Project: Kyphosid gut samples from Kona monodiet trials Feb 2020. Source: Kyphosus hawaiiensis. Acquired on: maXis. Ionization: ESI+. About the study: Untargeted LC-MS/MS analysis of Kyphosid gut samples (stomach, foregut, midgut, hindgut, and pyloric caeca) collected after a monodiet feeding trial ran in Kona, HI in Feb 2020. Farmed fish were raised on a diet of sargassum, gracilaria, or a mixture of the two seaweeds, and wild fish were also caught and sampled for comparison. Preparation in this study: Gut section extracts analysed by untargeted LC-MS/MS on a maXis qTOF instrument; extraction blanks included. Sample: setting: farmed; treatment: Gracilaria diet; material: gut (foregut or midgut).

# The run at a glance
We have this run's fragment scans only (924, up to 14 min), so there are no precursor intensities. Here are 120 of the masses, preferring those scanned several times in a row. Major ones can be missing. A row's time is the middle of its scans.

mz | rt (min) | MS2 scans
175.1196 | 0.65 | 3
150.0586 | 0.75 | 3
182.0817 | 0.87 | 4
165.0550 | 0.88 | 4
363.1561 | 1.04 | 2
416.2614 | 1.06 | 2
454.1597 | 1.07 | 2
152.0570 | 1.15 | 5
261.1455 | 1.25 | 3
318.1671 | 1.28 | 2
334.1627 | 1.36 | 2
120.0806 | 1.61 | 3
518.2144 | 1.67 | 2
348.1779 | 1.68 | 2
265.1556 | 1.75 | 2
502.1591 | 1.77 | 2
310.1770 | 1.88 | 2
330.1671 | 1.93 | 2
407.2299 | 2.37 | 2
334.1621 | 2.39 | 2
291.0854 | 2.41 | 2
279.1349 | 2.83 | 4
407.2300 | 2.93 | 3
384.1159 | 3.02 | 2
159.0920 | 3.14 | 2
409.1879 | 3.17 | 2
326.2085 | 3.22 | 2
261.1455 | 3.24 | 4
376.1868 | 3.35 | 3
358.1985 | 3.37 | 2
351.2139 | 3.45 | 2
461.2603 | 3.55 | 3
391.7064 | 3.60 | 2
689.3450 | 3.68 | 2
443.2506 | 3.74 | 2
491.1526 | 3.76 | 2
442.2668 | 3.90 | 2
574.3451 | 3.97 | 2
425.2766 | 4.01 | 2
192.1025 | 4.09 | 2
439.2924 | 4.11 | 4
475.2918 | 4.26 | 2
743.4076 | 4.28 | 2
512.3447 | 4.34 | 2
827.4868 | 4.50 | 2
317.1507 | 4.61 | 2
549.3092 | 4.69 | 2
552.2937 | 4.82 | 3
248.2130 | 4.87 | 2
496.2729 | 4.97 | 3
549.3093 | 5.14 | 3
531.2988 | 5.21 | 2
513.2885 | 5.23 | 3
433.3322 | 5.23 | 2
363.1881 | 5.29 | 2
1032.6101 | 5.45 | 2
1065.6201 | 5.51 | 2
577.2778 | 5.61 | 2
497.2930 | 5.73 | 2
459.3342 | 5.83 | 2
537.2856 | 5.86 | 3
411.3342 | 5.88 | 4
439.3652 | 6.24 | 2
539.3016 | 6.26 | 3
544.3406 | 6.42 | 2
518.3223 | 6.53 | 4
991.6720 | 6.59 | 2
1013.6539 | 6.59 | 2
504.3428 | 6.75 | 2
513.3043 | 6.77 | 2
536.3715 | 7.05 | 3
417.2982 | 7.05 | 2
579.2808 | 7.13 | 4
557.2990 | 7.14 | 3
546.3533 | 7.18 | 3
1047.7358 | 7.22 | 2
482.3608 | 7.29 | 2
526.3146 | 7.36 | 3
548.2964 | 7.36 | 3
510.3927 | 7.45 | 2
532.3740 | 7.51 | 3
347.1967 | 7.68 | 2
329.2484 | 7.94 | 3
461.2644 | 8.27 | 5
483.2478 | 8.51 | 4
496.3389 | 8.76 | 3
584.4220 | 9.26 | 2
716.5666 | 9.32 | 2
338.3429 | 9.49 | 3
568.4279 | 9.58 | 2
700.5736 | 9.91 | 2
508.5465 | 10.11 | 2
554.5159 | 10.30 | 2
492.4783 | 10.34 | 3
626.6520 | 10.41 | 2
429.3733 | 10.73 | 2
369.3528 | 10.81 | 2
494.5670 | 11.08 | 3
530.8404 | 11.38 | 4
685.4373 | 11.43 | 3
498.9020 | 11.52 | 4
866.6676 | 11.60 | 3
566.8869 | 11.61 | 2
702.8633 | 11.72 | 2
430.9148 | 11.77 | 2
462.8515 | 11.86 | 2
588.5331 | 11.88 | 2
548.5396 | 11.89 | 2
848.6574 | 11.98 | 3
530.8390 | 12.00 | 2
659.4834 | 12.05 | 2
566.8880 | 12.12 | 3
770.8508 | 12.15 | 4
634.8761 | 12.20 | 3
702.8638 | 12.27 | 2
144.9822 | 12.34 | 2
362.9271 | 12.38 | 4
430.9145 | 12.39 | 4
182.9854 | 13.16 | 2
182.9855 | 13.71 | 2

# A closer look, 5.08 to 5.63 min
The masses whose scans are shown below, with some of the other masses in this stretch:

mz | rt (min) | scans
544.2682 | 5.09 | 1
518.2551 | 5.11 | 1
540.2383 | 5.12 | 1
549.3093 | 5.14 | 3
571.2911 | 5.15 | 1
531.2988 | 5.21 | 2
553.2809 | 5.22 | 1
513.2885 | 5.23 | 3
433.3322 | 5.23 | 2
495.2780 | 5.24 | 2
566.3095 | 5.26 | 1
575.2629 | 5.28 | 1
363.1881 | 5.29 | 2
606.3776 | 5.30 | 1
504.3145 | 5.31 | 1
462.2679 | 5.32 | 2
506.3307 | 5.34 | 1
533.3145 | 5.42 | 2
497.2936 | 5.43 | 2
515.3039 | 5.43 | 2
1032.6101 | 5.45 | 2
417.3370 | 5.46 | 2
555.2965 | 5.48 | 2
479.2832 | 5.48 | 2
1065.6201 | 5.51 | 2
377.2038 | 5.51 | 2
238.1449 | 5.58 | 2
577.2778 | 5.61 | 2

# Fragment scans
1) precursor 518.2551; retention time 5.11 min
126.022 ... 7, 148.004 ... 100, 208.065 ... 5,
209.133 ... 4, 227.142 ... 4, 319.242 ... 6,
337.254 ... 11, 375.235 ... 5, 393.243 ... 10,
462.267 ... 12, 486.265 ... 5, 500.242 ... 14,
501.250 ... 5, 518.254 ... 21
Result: Likely formula C26H41NO6S ([M+Na]+, ion C26H41NNaO6S+).
Peak formulas, by exact mass:
m/z 518.254 C26H41NNaO6S+ precursor
m/z 500.242 C26H39NNaO5S+ (H2O lost)
m/z 393.243 C21H38NaO3S+
m/z 375.235 C23H35O2S+
m/z 148.004 C2H7NNaO3S+
m/z 126.022 C2H8NO3S+

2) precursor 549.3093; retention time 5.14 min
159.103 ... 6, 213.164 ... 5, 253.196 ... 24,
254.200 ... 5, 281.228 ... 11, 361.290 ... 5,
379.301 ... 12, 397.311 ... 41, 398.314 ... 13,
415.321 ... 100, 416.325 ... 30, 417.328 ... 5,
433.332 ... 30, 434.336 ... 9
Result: Likely formula C27H48O9S ([M+H]+, ion C27H49O9S+). Class: Steroids and steroid derivatives.
Peak formulas, by exact mass:
m/z 433.332 C24H49O4S+
m/z 415.321 C24H47O3S+
m/z 379.301 C24H43OS+
m/z 361.290 C24H41S+
m/z 281.228 C21H29+
m/z 253.196 C19H25+
m/z 213.164 C16H21+

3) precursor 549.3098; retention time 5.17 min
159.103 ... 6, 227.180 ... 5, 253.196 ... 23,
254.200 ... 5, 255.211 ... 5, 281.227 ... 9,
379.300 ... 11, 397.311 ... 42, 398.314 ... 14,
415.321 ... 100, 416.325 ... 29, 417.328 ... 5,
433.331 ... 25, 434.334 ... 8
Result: Likely formula C27H48O9S ([M+H]+, ion C27H49O9S+).
Peak formulas, by exact mass:
m/z 415.321 C24H47O3S+
m/z 397.311 C24H45O2S+
m/z 281.227 C21H29+
m/z 255.211 C19H27+
m/z 253.196 C19H25+
m/z 227.180 C17H23+

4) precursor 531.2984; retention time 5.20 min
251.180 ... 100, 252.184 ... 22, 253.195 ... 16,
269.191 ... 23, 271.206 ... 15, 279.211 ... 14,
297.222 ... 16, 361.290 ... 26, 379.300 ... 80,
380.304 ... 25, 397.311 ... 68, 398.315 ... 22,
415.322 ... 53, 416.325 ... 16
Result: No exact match. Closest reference: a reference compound, CC(CCCC(C)(O)COS(=O)(=O)O)C1CCC2C3C(O)CC4CC(O)CCC4(C)C3CC(O)C12C ([M+H]+ 533.3143), shifted by -2.0157 (-H2). That gives C27H46O8S ([M+H]+). The link is tentative.
Peak formulas, by exact mass:
m/z 415.322 C24H47O3S+
m/z 397.311 C24H45O2S+
m/z 379.300 C24H43OS+
m/z 279.211 C21H27+
m/z 271.206 C19H27O+
m/z 269.191 C19H25O+
m/z 253.195 C19H25+
m/z 251.180 C19H23+

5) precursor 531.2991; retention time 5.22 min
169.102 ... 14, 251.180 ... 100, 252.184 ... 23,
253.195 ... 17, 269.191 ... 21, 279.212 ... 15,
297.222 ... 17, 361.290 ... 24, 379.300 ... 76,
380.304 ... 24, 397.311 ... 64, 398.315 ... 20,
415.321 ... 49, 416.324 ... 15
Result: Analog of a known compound (CC(CCCC(C)(O)COS(=O)(=O)O)C1CCC2C3C(O)CC4CC(O)CCC4(C)C3CC(O)C12C); mass difference -2.0157, -H2. Ion C27H47O8S+, neutral C27H46O8S. The link is tentative.
Peak formulas, by exact mass:
m/z 415.321 C24H47O3S+
m/z 397.311 C24H45O2S+
m/z 379.300 C24H43OS+
m/z 361.290 C24H41S+
m/z 279.212 C21H27+
m/z 269.191 C19H25O+
m/z 253.195 C19H25+
m/z 251.180 C19H23+
m/z 169.102 C13H13+

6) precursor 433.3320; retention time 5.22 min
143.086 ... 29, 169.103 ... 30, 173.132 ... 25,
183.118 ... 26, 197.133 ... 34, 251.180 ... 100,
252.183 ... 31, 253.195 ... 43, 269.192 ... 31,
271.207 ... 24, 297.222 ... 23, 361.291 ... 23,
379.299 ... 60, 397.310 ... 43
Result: The ion is C27H45O4+.

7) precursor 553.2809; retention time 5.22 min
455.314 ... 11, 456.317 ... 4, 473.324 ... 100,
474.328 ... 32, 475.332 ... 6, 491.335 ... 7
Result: Elutes with scan 4, and together they fit one molecule, C27H46O8S, as [M+H]+ there and [M+Na]+ here. The ion is then C27H46NaO8S+.
Peak formulas, by exact mass:
m/z 473.324 C27H46NaO5+ (SO3 lost)
m/z 455.314 C27H44NaO4+ (H2O4S lost)

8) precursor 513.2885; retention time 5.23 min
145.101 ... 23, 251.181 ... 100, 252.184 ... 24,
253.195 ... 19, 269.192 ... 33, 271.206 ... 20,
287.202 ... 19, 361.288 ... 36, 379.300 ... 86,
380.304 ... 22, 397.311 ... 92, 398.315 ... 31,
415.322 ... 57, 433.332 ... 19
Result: Elutes with scan 4, and the two masses fit one molecule, C27H46O8S, as [M+H]+ there and [M+H-H2O]+ here. The ion is then C27H45O7S+.
Peak formulas, by exact mass:
m/z 415.322 C27H43O3+ (H2O4S lost)
m/z 379.300 C24H43OS+
m/z 271.206 C19H27O+
m/z 269.192 C16H29OS+
m/z 253.195 C19H25+
m/z 251.181 C19H23+
m/z 145.101 C11H13+

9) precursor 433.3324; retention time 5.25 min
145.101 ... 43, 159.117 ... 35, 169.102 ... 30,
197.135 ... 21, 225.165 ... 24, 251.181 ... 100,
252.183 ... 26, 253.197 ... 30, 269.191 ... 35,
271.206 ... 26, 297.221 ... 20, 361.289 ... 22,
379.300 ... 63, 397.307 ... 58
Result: Mass differences fit 3 H2O to 379.300. By mass alone: 159.117 C12H15+, 145.101 C11H13+. Formula: undetermined. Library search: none.

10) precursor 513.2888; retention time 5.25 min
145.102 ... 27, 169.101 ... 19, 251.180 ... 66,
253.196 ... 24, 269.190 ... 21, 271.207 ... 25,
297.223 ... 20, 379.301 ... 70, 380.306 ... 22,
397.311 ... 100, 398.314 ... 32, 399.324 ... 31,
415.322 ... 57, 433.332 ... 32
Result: Appears at about the same time as scan 4, and the two masses fit one molecule, C27H46O8S, as [M+H]+ there and [M+H-H2O]+ here. The ion is then C27H45O7S+.
Peak formulas, by exact mass:
m/z 415.322 C27H43O3+ (H2O4S lost)
m/z 397.311 C24H45O2S+
m/z 379.301 C24H43OS+
m/z 271.207 C19H27O+
m/z 269.190 C19H25O+
m/z 253.196 C19H25+
m/z 251.180 C19H23+
m/z 169.101 C13H13+
m/z 145.102 C11H13+

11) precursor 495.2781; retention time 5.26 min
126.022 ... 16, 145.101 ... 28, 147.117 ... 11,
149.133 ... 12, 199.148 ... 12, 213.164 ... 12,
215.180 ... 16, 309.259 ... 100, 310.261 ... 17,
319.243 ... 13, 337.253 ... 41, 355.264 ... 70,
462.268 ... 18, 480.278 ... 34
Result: The ion is C27H43O6S+. Another ion of the same compound would help confirm this.
Peak formulas, by exact mass:
m/z 355.264 C24H35O2+
m/z 337.253 C24H33O+
m/z 319.243 C24H31+
m/z 309.259 C23H33+
m/z 215.180 C16H23+
m/z 213.164 C16H21+
m/z 199.148 C15H19+
m/z 149.133 C11H17+
m/z 147.117 C11H15+
m/z 145.101 C11H13+

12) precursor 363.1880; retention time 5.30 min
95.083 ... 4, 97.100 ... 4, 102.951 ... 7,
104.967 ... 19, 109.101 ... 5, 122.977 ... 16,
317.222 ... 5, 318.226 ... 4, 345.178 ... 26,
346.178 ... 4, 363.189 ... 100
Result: By mass alone: 109.101 C8H13+, 97.100 C7H13+. Formula: undetermined. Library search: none.

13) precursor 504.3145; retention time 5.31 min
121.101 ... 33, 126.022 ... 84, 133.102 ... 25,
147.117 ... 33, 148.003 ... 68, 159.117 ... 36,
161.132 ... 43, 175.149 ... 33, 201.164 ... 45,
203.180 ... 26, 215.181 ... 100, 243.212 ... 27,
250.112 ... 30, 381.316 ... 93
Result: By mass alone: 161.132 C12H17+, 159.117 C12H15+, 147.117 C11H15+, 121.101 C9H13+. Formula: undetermined. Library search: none.

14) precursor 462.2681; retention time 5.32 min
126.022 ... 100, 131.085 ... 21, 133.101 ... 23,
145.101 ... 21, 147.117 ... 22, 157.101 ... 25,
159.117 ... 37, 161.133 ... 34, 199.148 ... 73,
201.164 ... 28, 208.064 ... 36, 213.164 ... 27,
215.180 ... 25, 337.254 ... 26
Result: Best ion formula, uncertain: C26H40NO4S+.
Peak formulas, by exact mass:
m/z 215.180 C16H23+
m/z 213.164 C16H21+
m/z 208.064 C7H14NO4S+
m/z 201.164 C15H21+
m/z 199.148 C15H19+
m/z 161.133 C12H17+
m/z 159.117 C12H15+
m/z 157.101 C12H13+
m/z 147.117 C11H15+
m/z 145.101 C11H13+
m/z 133.101 C10H13+
m/z 131.085 C10H11+
m/z 126.022 C2H8NO3S+

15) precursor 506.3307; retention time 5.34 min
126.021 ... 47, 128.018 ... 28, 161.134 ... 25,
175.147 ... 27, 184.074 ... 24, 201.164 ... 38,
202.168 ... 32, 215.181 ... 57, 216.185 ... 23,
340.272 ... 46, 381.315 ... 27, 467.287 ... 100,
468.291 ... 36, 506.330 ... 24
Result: Best ion formula, uncertain: C29H48NO4S+.

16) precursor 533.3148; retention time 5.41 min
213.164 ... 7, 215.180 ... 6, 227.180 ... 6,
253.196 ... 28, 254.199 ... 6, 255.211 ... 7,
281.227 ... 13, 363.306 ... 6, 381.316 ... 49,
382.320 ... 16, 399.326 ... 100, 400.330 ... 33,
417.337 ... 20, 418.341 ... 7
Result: Level 2: C27H48O8S | [M+H]+ | CC(CCCC(C)(O)COS(=O)(=O)O)C1CCC2C3C(O)CC4CC(O)CCC4(C)C3CC(O)C12C. (Steroids and steroid derivatives).
Peak formulas, by exact mass:
m/z 417.337 C24H49O3S+
m/z 399.326 C24H47O2S+
m/z 381.316 C24H45OS+
m/z 363.306 C24H43S+
m/z 281.227 C21H29+
m/z 255.211 C19H27+
m/z 253.196 C19H25+
m/z 227.180 C17H23+
m/z 215.180 C16H23+
m/z 213.164 C16H21+

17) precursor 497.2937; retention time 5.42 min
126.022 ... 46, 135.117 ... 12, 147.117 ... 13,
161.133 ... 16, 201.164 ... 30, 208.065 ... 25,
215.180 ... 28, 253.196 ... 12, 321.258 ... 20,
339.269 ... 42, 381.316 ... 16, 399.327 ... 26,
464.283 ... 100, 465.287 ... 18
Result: The ion is C27H45O6S+. This scan alone may not settle the call.
Peak formulas, by exact mass:
m/z 399.327 C27H43O2+ (H2O4S lost)
m/z 381.316 C24H45OS+
m/z 321.258 C24H33+
m/z 215.180 C16H23+
m/z 201.164 C15H21+
m/z 161.133 C12H17+
m/z 147.117 C11H15+
m/z 135.117 C10H15+

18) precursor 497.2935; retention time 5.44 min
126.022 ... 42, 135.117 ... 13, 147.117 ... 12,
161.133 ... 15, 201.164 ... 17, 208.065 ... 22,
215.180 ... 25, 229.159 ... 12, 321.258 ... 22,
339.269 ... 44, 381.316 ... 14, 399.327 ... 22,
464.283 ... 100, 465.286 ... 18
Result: The ion is C27H45O6S+. This scan alone may not settle the call.
Peak formulas, by exact mass:
m/z 399.327 C27H43O2+ (H2O4S lost)
m/z 321.258 C24H33+
m/z 229.159 C16H21O+
m/z 215.180 C16H23+
m/z 201.164 C15H21+
m/z 161.133 C12H17+
m/z 147.117 C11H15+
m/z 135.117 C10H15+

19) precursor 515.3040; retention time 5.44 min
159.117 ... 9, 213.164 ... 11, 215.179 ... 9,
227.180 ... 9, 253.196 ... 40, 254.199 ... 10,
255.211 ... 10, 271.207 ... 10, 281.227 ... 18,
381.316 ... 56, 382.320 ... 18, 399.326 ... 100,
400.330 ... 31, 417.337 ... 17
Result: Comes out with scan 16, and the two masses fit one molecule, C27H48O8S, as [M+H]+ there and [M+H-H2O]+ here. That would make the ion C27H47O7S+.

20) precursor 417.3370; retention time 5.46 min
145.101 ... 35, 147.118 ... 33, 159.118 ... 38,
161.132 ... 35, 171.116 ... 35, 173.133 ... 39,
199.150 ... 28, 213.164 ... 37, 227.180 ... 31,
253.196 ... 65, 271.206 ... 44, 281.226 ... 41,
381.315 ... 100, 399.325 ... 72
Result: The ion is C27H45O3+. Class: Steroids and steroid derivatives.
Peak formulas, by exact mass:
m/z 399.325 C27H43O2+ (H2O lost)
m/z 381.315 C27H41O+ (2 H2O lost)
m/z 271.206 C19H27O+
m/z 227.180 C17H23+
m/z 213.164 C16H21+
m/z 173.133 C13H17+
m/z 171.116 C13H15+
m/z 161.132 C12H17+
m/z 145.101 C11H13+

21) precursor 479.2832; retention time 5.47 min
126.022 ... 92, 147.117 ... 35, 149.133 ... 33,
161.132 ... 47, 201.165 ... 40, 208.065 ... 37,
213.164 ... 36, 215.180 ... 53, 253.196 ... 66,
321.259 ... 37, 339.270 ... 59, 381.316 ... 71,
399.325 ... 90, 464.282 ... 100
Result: Best ion formula, uncertain: C27H43O5S+. Another ion of the same compound would help confirm this.
Peak formulas, by exact mass:
m/z 399.325 C27H43O2+ (SO3 lost)
m/z 381.316 C27H41O+ (H2O4S lost)
m/z 253.196 C19H25+
m/z 215.180 C16H23+
m/z 213.164 C16H21+
m/z 201.165 C15H21+
m/z 161.132 C12H17+
m/z 149.133 C11H17+
m/z 147.117 C11H15+

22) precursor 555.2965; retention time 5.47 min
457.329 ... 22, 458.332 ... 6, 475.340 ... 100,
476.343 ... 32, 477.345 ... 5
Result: Appears at about the same time as scan 16, and the two masses fit one molecule, C27H48O8S, as [M+H]+ there and [M+Na]+ here. The ion is then C27H48NaO8S+.
Peak formulas, by exact mass:
m/z 475.340 C27H48NaO5+ (SO3 lost)
m/z 457.329 C27H46NaO4+ (H2O4S lost)

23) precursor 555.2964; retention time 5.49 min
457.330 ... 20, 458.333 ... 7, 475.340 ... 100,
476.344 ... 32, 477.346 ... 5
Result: Elutes with scan 16, and the two masses fit one molecule, C27H48O8S, as [M+H]+ there and [M+Na]+ here. The ion is then C27H48NaO8S+.
Peak formulas, by exact mass:
m/z 475.340 C27H48NaO5+ (SO3 lost)
m/z 457.330 C27H46NaO4+ (H2O4S lost)

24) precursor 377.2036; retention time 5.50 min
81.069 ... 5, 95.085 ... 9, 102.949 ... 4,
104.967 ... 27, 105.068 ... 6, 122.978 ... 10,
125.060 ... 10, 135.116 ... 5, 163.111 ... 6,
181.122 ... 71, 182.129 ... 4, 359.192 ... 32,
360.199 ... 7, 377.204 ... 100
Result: Mass differences fit H2O to 359.192. By mass alone: 135.116 C10H15+, 125.060 C7H9O2+, 95.085 C7H11+, 81.069 C6H9+. Formula: undetermined. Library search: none.

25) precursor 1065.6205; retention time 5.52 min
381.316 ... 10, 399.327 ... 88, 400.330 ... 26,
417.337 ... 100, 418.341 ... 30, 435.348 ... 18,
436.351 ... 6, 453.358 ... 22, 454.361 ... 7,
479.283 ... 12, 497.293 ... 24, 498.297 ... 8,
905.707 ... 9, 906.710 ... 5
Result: The ion is C54H97O16S2+.
Possible structures for C27H48O8S [2M+H]+ (probability):
5b-Cyprinol sulfate, CC(CCCC(CO)COS(=O)(=O)O)C1CCC2C3C(O)CC4CC(O)CCC4(C)C3CC(O)C12C (0.24)
CC(CCCC(CO)COS(=O)(=O)O)C1CCC2C3C(O)CC4CC(O)CCC4(C)C3C(O)CC12C (0.07)
CC(CCCC(C)(O)COS(=O)(=O)O)C1CCC2C3C(O)CC4CC(O)CCC4(C)C3CC(O)C12C (0.03)
other (0.66)

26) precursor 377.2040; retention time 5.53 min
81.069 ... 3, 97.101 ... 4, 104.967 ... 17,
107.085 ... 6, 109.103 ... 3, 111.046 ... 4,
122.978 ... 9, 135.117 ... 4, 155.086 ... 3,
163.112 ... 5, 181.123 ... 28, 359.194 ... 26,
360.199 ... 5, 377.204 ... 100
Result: By mass alone: 163.112 C11H15O+, 155.086 C12H11+, 135.117 C10H15+, 107.085 C8H11+, 97.101 C7H13+. Formula: undetermined. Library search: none.

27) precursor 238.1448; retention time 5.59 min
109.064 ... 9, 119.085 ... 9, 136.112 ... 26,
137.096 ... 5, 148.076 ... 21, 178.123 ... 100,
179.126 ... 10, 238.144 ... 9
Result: Likely formula C13H19NO3 ([M+H]+, ion C13H20NO3+).
Peak formulas, by exact mass:
m/z 238.144 C13H20NO3+ precursor
m/z 178.123 C11H16NO+ (C2H4O2 lost)
m/z 148.076 C9H10NO+ (C4H10O2 lost)
m/z 137.096 C9H13O+
m/z 136.112 C9H14N+
m/z 119.085 C9H11+
m/z 109.064 C7H9O+

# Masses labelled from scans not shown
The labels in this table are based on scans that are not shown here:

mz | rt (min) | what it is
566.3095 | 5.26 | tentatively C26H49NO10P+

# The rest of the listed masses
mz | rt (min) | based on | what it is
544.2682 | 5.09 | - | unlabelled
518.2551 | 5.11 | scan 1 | probably C26H41NO6S [M+Na]+
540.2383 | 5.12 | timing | probably [M+2Na-H]+ of the molecule that gives 518.2551 (C26H41NO6S)
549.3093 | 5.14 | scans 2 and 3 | probably C27H48O9S [M+H]+
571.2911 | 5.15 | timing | probably [M+Na]+ of the molecule that gives 549.3093 (C27H48O9S)
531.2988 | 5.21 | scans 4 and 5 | probably C27H46O8S [M+H]+
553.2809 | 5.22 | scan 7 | probably C27H46O8S [M+Na]+
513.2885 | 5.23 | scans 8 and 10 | C27H45O7S+
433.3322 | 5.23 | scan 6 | probably C27H45O4+
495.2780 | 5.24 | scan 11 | probably C27H43O6S+
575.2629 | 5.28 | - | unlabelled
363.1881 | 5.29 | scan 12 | unlabelled
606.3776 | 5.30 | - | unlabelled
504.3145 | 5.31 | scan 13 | unlabelled
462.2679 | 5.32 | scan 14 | tentatively C26H40NO4S+
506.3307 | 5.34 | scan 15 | tentatively C29H48NO4S+
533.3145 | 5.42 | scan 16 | putatively CC(CCCC(C)(O)COS(=O)(=O)O)C1CCC2C3C(O)CC4CC(O)CCC4(C)C3CC(O)C12C, C27H48O8S [M+H]+
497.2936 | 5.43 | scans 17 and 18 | probably C27H45O6S+
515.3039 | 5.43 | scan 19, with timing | probably [M+H-H2O]+ of the molecule that gives 533.3145 (C27H48O8S)
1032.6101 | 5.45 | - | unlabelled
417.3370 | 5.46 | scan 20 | C27H45O3+
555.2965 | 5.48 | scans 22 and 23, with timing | probably [M+Na]+ of the molecule that gives 533.3145 (C27H48O8S)
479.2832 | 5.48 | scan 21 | tentatively C27H43O5S+
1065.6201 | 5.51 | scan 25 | C54H97O16S2+
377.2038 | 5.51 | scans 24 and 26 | unlabelled
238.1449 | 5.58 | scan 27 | probably C13H19NO3 [M+H]+
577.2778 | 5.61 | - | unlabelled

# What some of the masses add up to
- At 5.11 min, 2 masses probably come from one molecule, C26H41NO6S: 518.2551 [M+Na]+ and 540.2383 [M+2Na-H]+.
- At 5.14 min, 2 masses probably come from one molecule, C27H48O9S: 549.3093 [M+H]+ and 571.2911 [M+Na]+.
- At 5.42 min, 3 masses probably come from one molecule, putatively CC(CCCC(C)(O)COS(=O)(=O)O)C1CCC2C3C(O)CC4CC(O)CCC4(C)C3CC(O)C12C (C27H48O8S): 533.3145 [M+H]+, 555.2965 [M+Na]+ and 515.3039 [M+H-H2O]+.